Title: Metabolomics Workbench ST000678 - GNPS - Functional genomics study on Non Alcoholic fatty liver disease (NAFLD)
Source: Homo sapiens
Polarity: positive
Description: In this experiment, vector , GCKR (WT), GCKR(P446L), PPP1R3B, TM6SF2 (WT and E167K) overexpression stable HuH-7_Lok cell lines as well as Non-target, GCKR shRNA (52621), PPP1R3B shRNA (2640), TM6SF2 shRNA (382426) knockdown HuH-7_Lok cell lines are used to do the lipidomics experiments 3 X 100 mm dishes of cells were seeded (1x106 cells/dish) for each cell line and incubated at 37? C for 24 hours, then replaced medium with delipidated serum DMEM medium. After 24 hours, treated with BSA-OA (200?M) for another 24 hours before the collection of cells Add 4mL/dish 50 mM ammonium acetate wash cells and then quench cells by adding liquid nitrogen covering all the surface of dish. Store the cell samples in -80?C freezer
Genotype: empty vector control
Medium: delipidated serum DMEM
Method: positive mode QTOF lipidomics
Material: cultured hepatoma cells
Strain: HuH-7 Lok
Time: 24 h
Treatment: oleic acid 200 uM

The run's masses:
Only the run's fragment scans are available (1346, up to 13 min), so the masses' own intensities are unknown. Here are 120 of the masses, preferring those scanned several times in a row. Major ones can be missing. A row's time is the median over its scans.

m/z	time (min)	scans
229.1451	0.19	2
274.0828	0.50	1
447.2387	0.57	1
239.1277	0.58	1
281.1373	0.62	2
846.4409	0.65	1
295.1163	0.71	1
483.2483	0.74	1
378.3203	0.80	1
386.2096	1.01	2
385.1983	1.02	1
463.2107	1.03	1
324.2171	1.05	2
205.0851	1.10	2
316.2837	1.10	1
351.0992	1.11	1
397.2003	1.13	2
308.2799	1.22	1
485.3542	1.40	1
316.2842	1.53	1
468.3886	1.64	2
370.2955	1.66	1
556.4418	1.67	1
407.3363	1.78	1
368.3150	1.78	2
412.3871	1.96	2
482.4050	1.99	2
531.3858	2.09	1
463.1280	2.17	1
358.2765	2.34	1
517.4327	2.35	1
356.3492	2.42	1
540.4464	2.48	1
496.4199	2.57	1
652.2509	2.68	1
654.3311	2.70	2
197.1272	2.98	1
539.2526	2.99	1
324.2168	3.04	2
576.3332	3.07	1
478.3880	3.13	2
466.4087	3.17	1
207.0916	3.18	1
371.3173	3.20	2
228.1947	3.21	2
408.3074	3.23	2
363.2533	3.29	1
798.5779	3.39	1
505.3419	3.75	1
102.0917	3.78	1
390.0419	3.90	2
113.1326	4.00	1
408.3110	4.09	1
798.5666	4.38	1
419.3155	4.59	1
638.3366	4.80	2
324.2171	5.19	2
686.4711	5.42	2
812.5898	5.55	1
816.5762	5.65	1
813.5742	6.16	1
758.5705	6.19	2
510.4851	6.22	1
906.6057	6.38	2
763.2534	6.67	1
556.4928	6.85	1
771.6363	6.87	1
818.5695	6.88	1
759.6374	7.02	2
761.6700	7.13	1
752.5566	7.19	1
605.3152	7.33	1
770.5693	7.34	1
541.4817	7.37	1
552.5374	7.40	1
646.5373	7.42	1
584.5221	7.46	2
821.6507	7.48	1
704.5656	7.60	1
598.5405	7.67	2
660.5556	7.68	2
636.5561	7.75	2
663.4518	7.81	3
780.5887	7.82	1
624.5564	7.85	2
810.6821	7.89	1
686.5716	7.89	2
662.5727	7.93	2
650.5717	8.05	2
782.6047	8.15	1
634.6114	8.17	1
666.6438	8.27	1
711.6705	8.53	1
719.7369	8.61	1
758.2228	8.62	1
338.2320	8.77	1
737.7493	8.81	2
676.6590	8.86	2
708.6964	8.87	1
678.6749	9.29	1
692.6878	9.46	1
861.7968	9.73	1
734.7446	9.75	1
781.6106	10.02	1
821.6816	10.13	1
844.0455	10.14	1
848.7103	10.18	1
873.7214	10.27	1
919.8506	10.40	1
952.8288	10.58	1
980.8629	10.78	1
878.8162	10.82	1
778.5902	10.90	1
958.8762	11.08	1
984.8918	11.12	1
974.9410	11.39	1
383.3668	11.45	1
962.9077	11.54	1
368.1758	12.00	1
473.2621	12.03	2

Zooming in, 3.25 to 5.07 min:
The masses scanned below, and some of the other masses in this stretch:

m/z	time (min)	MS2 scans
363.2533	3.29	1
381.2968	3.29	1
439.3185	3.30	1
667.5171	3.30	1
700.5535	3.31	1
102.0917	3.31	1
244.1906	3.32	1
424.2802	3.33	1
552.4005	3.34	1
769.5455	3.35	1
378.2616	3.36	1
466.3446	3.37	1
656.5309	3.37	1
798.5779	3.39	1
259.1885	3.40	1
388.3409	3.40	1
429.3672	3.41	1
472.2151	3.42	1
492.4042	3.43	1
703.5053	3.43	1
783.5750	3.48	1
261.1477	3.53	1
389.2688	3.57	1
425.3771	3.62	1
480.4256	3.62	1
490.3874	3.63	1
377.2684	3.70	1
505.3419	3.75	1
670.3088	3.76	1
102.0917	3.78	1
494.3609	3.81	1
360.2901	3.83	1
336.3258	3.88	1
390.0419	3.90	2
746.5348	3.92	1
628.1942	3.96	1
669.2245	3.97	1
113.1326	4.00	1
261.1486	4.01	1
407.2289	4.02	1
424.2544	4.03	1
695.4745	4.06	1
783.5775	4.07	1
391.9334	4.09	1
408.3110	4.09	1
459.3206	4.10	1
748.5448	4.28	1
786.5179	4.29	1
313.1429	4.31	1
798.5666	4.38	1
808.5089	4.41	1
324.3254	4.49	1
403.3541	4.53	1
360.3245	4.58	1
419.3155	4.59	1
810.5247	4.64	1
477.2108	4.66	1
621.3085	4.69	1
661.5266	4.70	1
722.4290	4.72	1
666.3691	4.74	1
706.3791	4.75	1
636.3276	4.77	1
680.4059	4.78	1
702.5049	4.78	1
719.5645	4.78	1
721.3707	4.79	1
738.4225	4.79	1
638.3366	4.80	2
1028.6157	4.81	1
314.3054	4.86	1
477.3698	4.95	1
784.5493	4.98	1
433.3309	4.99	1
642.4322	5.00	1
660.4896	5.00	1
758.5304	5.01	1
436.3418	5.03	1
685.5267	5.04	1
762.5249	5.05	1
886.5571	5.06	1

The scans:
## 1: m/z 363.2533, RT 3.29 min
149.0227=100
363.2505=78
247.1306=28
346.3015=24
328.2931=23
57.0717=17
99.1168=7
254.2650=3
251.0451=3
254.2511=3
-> C22H35O4+; most likely C22H34O4 as [M+H]+. No structure assigned. Confidence 0.85.
Possible structures for C22H34O4 [M+H]+ (probability):
  Diheptyl phthalate, CCCCCCCOC(=O)c1ccccc1C(=O)OCCCCCCC, p=0.23
  Diisoheptyl phthalate, CC(C)CCCCOC(=O)c1ccccc1C(=O)OCCCCC(C)C, p=0.13
  2-O-(2-ethylhexyl) 1-O-hexyl benzene-1,2-dicarboxylate, CCCCCCOC(=O)c1ccccc1C(=O)OCC(CC)CCCC, p=0.04
  bis(3-ethylpentyl) benzene-1,2-dicarboxylate, CCC(CC)CCOC(=O)c1ccccc1C(=O)OCCC(CC)CC, p=0.03
  not listed, p=0.57
Fragment ions:
  99.1168 = C7H15+
  149.0227 = C8H5O3+
  363.2505 = C22H35O4+ precursor

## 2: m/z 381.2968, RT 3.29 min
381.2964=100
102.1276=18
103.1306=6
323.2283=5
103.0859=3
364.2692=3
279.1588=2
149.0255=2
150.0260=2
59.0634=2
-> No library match. No confident formula. Mass differences fit NH3 to 364.2692. Small ions: 103.0859 C4H11N2O+, 102.1276 C6H16N+.

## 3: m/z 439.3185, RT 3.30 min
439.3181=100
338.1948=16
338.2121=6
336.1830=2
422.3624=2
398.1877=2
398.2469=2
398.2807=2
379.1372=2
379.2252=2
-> Best ion formula, uncertain: C27H44NaO3+. Another ion of the same compound would help confirm this.

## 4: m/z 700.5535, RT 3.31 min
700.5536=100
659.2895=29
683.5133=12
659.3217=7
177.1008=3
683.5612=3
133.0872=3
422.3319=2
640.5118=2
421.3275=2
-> Best ion formula, uncertain: C36H78NO11+. A better scan would help confirm this.

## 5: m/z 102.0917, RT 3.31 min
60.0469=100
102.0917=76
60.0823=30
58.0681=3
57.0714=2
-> Best ion formula, uncertain: C5H12NO+.

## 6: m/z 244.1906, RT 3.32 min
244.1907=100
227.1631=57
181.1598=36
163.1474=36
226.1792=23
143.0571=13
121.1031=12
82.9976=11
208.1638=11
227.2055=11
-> Composition C13H26NO3+; not identified further. Confidence 1.00.
Possible structures for C13H25NO3 [M+H]+ (probability):
  13-amino-13-oxotridecanoic acid, NC(=O)CCCCCCCCCCCC(=O)O (in silico), p=0.11
  not listed, p=0.89
Fragment ions:
  163.1474 = C12H19+
  226.1792 = C13H24NO2+ (loss of H2O)
  227.1631 = C13H23O3+ (loss of NH3)
  244.1907 = C13H26NO3+ precursor

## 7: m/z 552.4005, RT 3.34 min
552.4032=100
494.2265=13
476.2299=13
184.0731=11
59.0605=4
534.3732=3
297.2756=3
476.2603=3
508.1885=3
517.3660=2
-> Best ion formula, uncertain: C28H59NO7P+.

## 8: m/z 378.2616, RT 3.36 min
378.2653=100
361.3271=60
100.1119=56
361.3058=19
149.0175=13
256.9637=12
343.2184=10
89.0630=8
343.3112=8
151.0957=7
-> Best ion formula, uncertain: C22H36NO4+. A better scan would help confirm this.

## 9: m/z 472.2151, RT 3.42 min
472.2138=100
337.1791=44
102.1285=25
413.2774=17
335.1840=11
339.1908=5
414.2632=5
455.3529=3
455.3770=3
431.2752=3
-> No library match. No confident formula. Small ions: 102.1285 C6H16N+.

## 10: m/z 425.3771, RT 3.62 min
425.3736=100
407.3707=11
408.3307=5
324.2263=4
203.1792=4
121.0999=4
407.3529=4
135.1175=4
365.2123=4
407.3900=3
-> Composition C30H49O+; not identified further.

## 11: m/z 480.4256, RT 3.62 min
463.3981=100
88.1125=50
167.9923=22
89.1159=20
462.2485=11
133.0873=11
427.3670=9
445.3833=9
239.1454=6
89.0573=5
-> Best ion formula, uncertain: C26H58NO6+. Confidence 0.89.
Fragment ions:
  463.3981 = C26H55O6+ (loss of NH3)

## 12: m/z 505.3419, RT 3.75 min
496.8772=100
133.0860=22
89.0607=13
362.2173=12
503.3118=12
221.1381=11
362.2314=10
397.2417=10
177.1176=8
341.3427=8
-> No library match. No confident formula. Small ions: 89.0607 C4H9O2+.

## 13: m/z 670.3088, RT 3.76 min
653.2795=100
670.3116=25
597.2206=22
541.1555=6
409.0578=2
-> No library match. Ranked ion formulas (unconfirmed): C36H45N3NaO8+, score 0.31; C32H48NO14+, score 0.25. Mass differences fit NH3 to 653.2795.

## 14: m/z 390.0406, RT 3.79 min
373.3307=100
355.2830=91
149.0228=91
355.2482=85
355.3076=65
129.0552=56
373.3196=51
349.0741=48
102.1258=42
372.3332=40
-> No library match. No confident formula. Small ions: 129.0552 C6H9O3+.

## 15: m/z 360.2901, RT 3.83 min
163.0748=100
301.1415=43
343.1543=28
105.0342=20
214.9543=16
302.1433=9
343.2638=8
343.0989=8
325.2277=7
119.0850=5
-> Best ion formula, uncertain: C23H38NO2+. A better scan would help confirm this. Confidence 0.79.
Fragment ions:
  105.0342 = C7H5O+
  119.0850 = C9H11+
  163.0748 = C10H11O2+
  343.2638 = C23H35O2+ (loss of NH3)

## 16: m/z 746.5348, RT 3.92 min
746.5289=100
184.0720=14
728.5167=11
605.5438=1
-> Probably PC 32:2;O, C40H76NO9P, as [M+H]+. Confidence 0.73.
Fragment ions:
  184.0720 = C5H15NO4P+
  728.5167 = C40H75NO8P+ (loss of H2O)
  746.5289 = C40H77NO9P+ precursor

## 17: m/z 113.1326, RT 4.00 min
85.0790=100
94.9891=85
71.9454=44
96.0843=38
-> Best ion formula, uncertain: C8H17+.

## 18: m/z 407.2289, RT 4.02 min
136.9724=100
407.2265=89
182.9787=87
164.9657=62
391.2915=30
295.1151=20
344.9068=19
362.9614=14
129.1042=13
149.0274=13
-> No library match. No confident formula.

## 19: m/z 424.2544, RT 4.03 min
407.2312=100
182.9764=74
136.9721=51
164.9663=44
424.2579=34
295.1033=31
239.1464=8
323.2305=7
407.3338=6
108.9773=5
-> Best ion formula, uncertain: C20H42NO4S2+. Another ion of the same compound would help confirm this. Confidence 0.82.
Fragment ions:
  108.9773 = C2H5OS2+
  136.9721 = C3H5O2S2+
  164.9663 = C4H5O3S2+
  182.9764 = C4H7O4S2+
  295.1033 = C12H23O4S2+
  424.2579 = C20H42NO4S2+ precursor

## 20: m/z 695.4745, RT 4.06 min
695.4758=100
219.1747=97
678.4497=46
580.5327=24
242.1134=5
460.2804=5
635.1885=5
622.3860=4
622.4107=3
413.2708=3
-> Best ion formula, uncertain: C40H63N4O6+. Confidence 0.67.
Fragment ions:
  219.1747 = C15H23O+
  242.1134 = C10H16N3O4+
  460.2804 = C25H38N3O5+
  678.4497 = C40H60N3O6+ (loss of NH3)
  695.4758 = C40H63N4O6+ precursor

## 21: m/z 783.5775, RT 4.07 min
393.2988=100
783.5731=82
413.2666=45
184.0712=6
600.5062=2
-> C46H80NaO8+; most likely C46H80O8 as [M+Na]+. No structure assigned. Confidence 0.83.

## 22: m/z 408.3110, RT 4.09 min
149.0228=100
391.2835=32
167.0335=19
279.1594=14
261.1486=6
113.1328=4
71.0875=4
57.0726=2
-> C24H42NO4+; most likely C24H38O4 as [M+NH4]+. No structure assigned. Confidence 0.87. Likely class: Benzene and substituted derivatives.
Fragment ions:
  113.1328 = C8H17+
  149.0228 = C8H5O3+
  167.0335 = C8H7O4+
  279.1594 = C16H23O4+
  391.2835 = C24H39O4+ (loss of NH3)

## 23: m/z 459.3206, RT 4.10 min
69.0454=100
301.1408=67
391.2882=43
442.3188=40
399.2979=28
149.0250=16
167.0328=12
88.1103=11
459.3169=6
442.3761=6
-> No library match. Ranked ion formulas (unconfirmed): C27H43N2O4+, score 0.23. Mass differences fit C2H4O2 to 399.2979. Small ions: 69.0454 C3H5N2+.

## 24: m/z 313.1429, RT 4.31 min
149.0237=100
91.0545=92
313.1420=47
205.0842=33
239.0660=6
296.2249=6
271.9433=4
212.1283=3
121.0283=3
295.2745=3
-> [M+H]+ of C19H20O4; probably Benzyl butyl phthalate, CCCCOC(=O)c1ccccc1C(=O)OCc1ccccc1 or a near isomer. Confidence 0.81. Likely class: Benzene and substituted derivatives.
Possible structures for C19H20O4 [M+H]+ (probability):
  Benzyl butyl phthalate, CCCCOC(=O)c1ccccc1C(=O)OCc1ccccc1, p=0.45
  not listed, p=0.55
Fragment ions:
  91.0545 = C7H7+
  149.0237 = C8H5O3+
  205.0842 = C12H13O3+
  313.1420 = C19H21O4+ precursor

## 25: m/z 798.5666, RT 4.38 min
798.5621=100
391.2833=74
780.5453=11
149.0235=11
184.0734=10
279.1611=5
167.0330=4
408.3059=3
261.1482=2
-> C44H81NO9P+; most likely C44H80NO9P as [M+H]+. No structure assigned. A better scan would help confirm this. Confidence 0.84.
Fragment ions:
  149.0235 = C8H5O3+
  167.0330 = C8H7O4+
  184.0734 = C5H15NO4P+
  391.2833 = C24H39O4+
  798.5621 = C44H81NO9P+ precursor

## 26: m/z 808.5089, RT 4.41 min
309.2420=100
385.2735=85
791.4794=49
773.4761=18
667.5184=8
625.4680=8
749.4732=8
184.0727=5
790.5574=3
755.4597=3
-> Best ion formula, uncertain: C44H75NO10P+.
Fragment ions:
  184.0727 = C5H15NO4P+
  309.2420 = C19H33O3+
  385.2735 = C25H37O3+
  667.5184 = C43H72O3P+
  749.4732 = C42H70O9P+ (loss of C2H5NO)
  773.4761 = C44H70O9P+ (loss of H2O + NH3)
  791.4794 = C44H72O10P+ (loss of NH3)

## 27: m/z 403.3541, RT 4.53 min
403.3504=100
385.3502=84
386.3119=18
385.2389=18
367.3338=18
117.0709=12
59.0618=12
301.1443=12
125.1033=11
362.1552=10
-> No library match. No confident formula. Mass differences fit 2 H2O to 367.3338.

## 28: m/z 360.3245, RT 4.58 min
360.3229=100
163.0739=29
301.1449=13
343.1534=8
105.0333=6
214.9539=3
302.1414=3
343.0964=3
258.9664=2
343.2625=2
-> Best ion formula, uncertain: C22H43NNaO+. Another ion of the same compound would help confirm this.

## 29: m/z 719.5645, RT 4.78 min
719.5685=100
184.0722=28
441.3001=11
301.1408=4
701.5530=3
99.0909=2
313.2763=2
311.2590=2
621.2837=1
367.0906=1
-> C39H80N2O7P+; most likely C39H79N2O7P as [M+H]+. No structure assigned. Confidence 0.88.
Fragment ions:
  99.0909 = C5H11N2+
  184.0722 = C5H15NO4P+
  701.5530 = C39H78N2O6P+ (loss of H2O)
  719.5685 = C39H80N2O7P+ precursor

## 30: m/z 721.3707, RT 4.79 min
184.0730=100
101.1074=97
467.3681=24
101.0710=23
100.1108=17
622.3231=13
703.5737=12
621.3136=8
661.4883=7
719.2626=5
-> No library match. No confident formula. Small ions: 101.1074 C5H13N2+, 101.0710 C4H9N2O+, 100.1108 C6H14N+.

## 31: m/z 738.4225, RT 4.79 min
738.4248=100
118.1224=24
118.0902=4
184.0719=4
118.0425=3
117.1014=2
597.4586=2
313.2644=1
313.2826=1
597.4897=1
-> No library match. No confident formula. Small ions: 118.1224 C6H16NO+, 117.1014 C5H13N2O+.

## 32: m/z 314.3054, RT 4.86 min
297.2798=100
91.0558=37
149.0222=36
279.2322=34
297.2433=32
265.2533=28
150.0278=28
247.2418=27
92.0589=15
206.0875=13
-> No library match. No confident formula. Mass differences fit NH3 to 297.2798.

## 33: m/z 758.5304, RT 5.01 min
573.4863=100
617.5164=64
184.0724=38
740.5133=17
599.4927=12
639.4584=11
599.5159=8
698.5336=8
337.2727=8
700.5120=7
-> Best ion formula, uncertain: C41H77NO9P+. Confidence 0.65.
Fragment ions:
  184.0724 = C5H15NO4P+
  337.2727 = C21H37O3+
  573.4863 = C37H65O4+
  599.5159 = C36H72O4P+
  617.5164 = C39H69O5+

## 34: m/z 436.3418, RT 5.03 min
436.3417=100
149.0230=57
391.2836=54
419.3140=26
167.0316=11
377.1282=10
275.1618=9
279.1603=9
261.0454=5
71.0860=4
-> C26H46NO4+; most likely C26H42O4 as [M+NH4]+. No structure assigned. Confidence 0.92. Likely class: Benzene and substituted derivatives.
Fragment ions:
  71.0860 = C5H11+
  149.0230 = C8H5O3+
  279.1603 = C16H23O4+
  391.2836 = C24H39O4+ (loss of C2H7N)
  419.3140 = C26H43O4+ (loss of NH3)
  436.3417 = C26H46NO4+ precursor

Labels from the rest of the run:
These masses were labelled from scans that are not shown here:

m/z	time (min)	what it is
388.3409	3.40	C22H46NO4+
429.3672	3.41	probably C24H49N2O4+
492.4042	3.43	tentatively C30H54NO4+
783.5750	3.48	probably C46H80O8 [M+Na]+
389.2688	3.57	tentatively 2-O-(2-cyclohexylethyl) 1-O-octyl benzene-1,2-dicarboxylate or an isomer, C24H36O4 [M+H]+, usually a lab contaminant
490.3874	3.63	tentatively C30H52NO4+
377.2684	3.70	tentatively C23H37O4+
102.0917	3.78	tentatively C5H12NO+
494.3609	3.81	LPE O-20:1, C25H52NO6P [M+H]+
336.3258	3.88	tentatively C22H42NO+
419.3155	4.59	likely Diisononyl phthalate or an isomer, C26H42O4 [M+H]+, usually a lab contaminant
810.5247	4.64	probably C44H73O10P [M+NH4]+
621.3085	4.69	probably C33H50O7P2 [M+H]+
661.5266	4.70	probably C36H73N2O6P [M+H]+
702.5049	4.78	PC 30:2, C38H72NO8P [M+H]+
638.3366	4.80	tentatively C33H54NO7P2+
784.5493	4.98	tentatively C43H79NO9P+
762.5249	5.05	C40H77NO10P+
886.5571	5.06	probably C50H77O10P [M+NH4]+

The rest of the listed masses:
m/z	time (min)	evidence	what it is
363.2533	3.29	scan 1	probably C22H34O4 [M+H]+
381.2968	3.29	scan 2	unlabelled
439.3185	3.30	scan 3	tentatively C27H44NaO3+
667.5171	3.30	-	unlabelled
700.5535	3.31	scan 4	tentatively C36H78NO11+
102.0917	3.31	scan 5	tentatively C5H12NO+
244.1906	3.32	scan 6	C13H26NO3+
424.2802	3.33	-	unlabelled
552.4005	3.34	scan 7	tentatively C28H59NO7P+
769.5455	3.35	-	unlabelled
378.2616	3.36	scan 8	tentatively C22H36NO4+
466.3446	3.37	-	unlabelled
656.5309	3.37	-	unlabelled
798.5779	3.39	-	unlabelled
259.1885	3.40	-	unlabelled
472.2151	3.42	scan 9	unlabelled
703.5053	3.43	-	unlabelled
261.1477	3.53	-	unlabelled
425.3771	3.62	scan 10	probably C30H49O+
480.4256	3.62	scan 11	tentatively C26H58NO6+
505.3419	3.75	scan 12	unlabelled
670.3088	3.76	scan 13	unlabelled
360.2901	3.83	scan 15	tentatively C23H38NO2+
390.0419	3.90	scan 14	unlabelled
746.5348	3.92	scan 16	likely PC 32:2;O, C40H76NO9P [M+H]+
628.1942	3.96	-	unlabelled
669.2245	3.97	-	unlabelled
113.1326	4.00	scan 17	tentatively C8H17+
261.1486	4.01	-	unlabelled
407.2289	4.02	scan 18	unlabelled
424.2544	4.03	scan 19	tentatively C20H42NO4S2+
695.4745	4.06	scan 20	tentatively C40H63N4O6+
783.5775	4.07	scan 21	probably C46H80O8 [M+Na]+
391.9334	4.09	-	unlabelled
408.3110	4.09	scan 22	probably C24H38O4 [M+NH4]+
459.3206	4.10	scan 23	unlabelled
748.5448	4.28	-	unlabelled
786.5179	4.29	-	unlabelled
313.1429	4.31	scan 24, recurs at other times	likely Benzyl butyl phthalate or an isomer, C19H20O4 [M+H]+, usually a lab contaminant (perhaps background, or a peak's tail)
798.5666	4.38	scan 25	probably C44H80NO9P [M+H]+
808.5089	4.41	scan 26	tentatively C44H75NO10P+
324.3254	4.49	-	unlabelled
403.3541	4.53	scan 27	unlabelled
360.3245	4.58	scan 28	tentatively C22H43NNaO+
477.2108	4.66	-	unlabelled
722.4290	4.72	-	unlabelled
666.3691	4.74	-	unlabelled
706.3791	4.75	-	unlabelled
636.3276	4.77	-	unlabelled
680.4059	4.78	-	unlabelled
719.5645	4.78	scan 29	probably C39H79N2O7P [M+H]+
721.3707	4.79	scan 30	unlabelled
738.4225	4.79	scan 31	unlabelled
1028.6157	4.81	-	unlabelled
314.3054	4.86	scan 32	unlabelled
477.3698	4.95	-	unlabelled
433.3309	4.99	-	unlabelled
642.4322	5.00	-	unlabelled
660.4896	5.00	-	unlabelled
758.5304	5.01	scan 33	tentatively C41H77NO9P+
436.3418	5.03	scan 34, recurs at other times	probably C26H42O4 [M+NH4]+ (perhaps background, or a peak's tail)
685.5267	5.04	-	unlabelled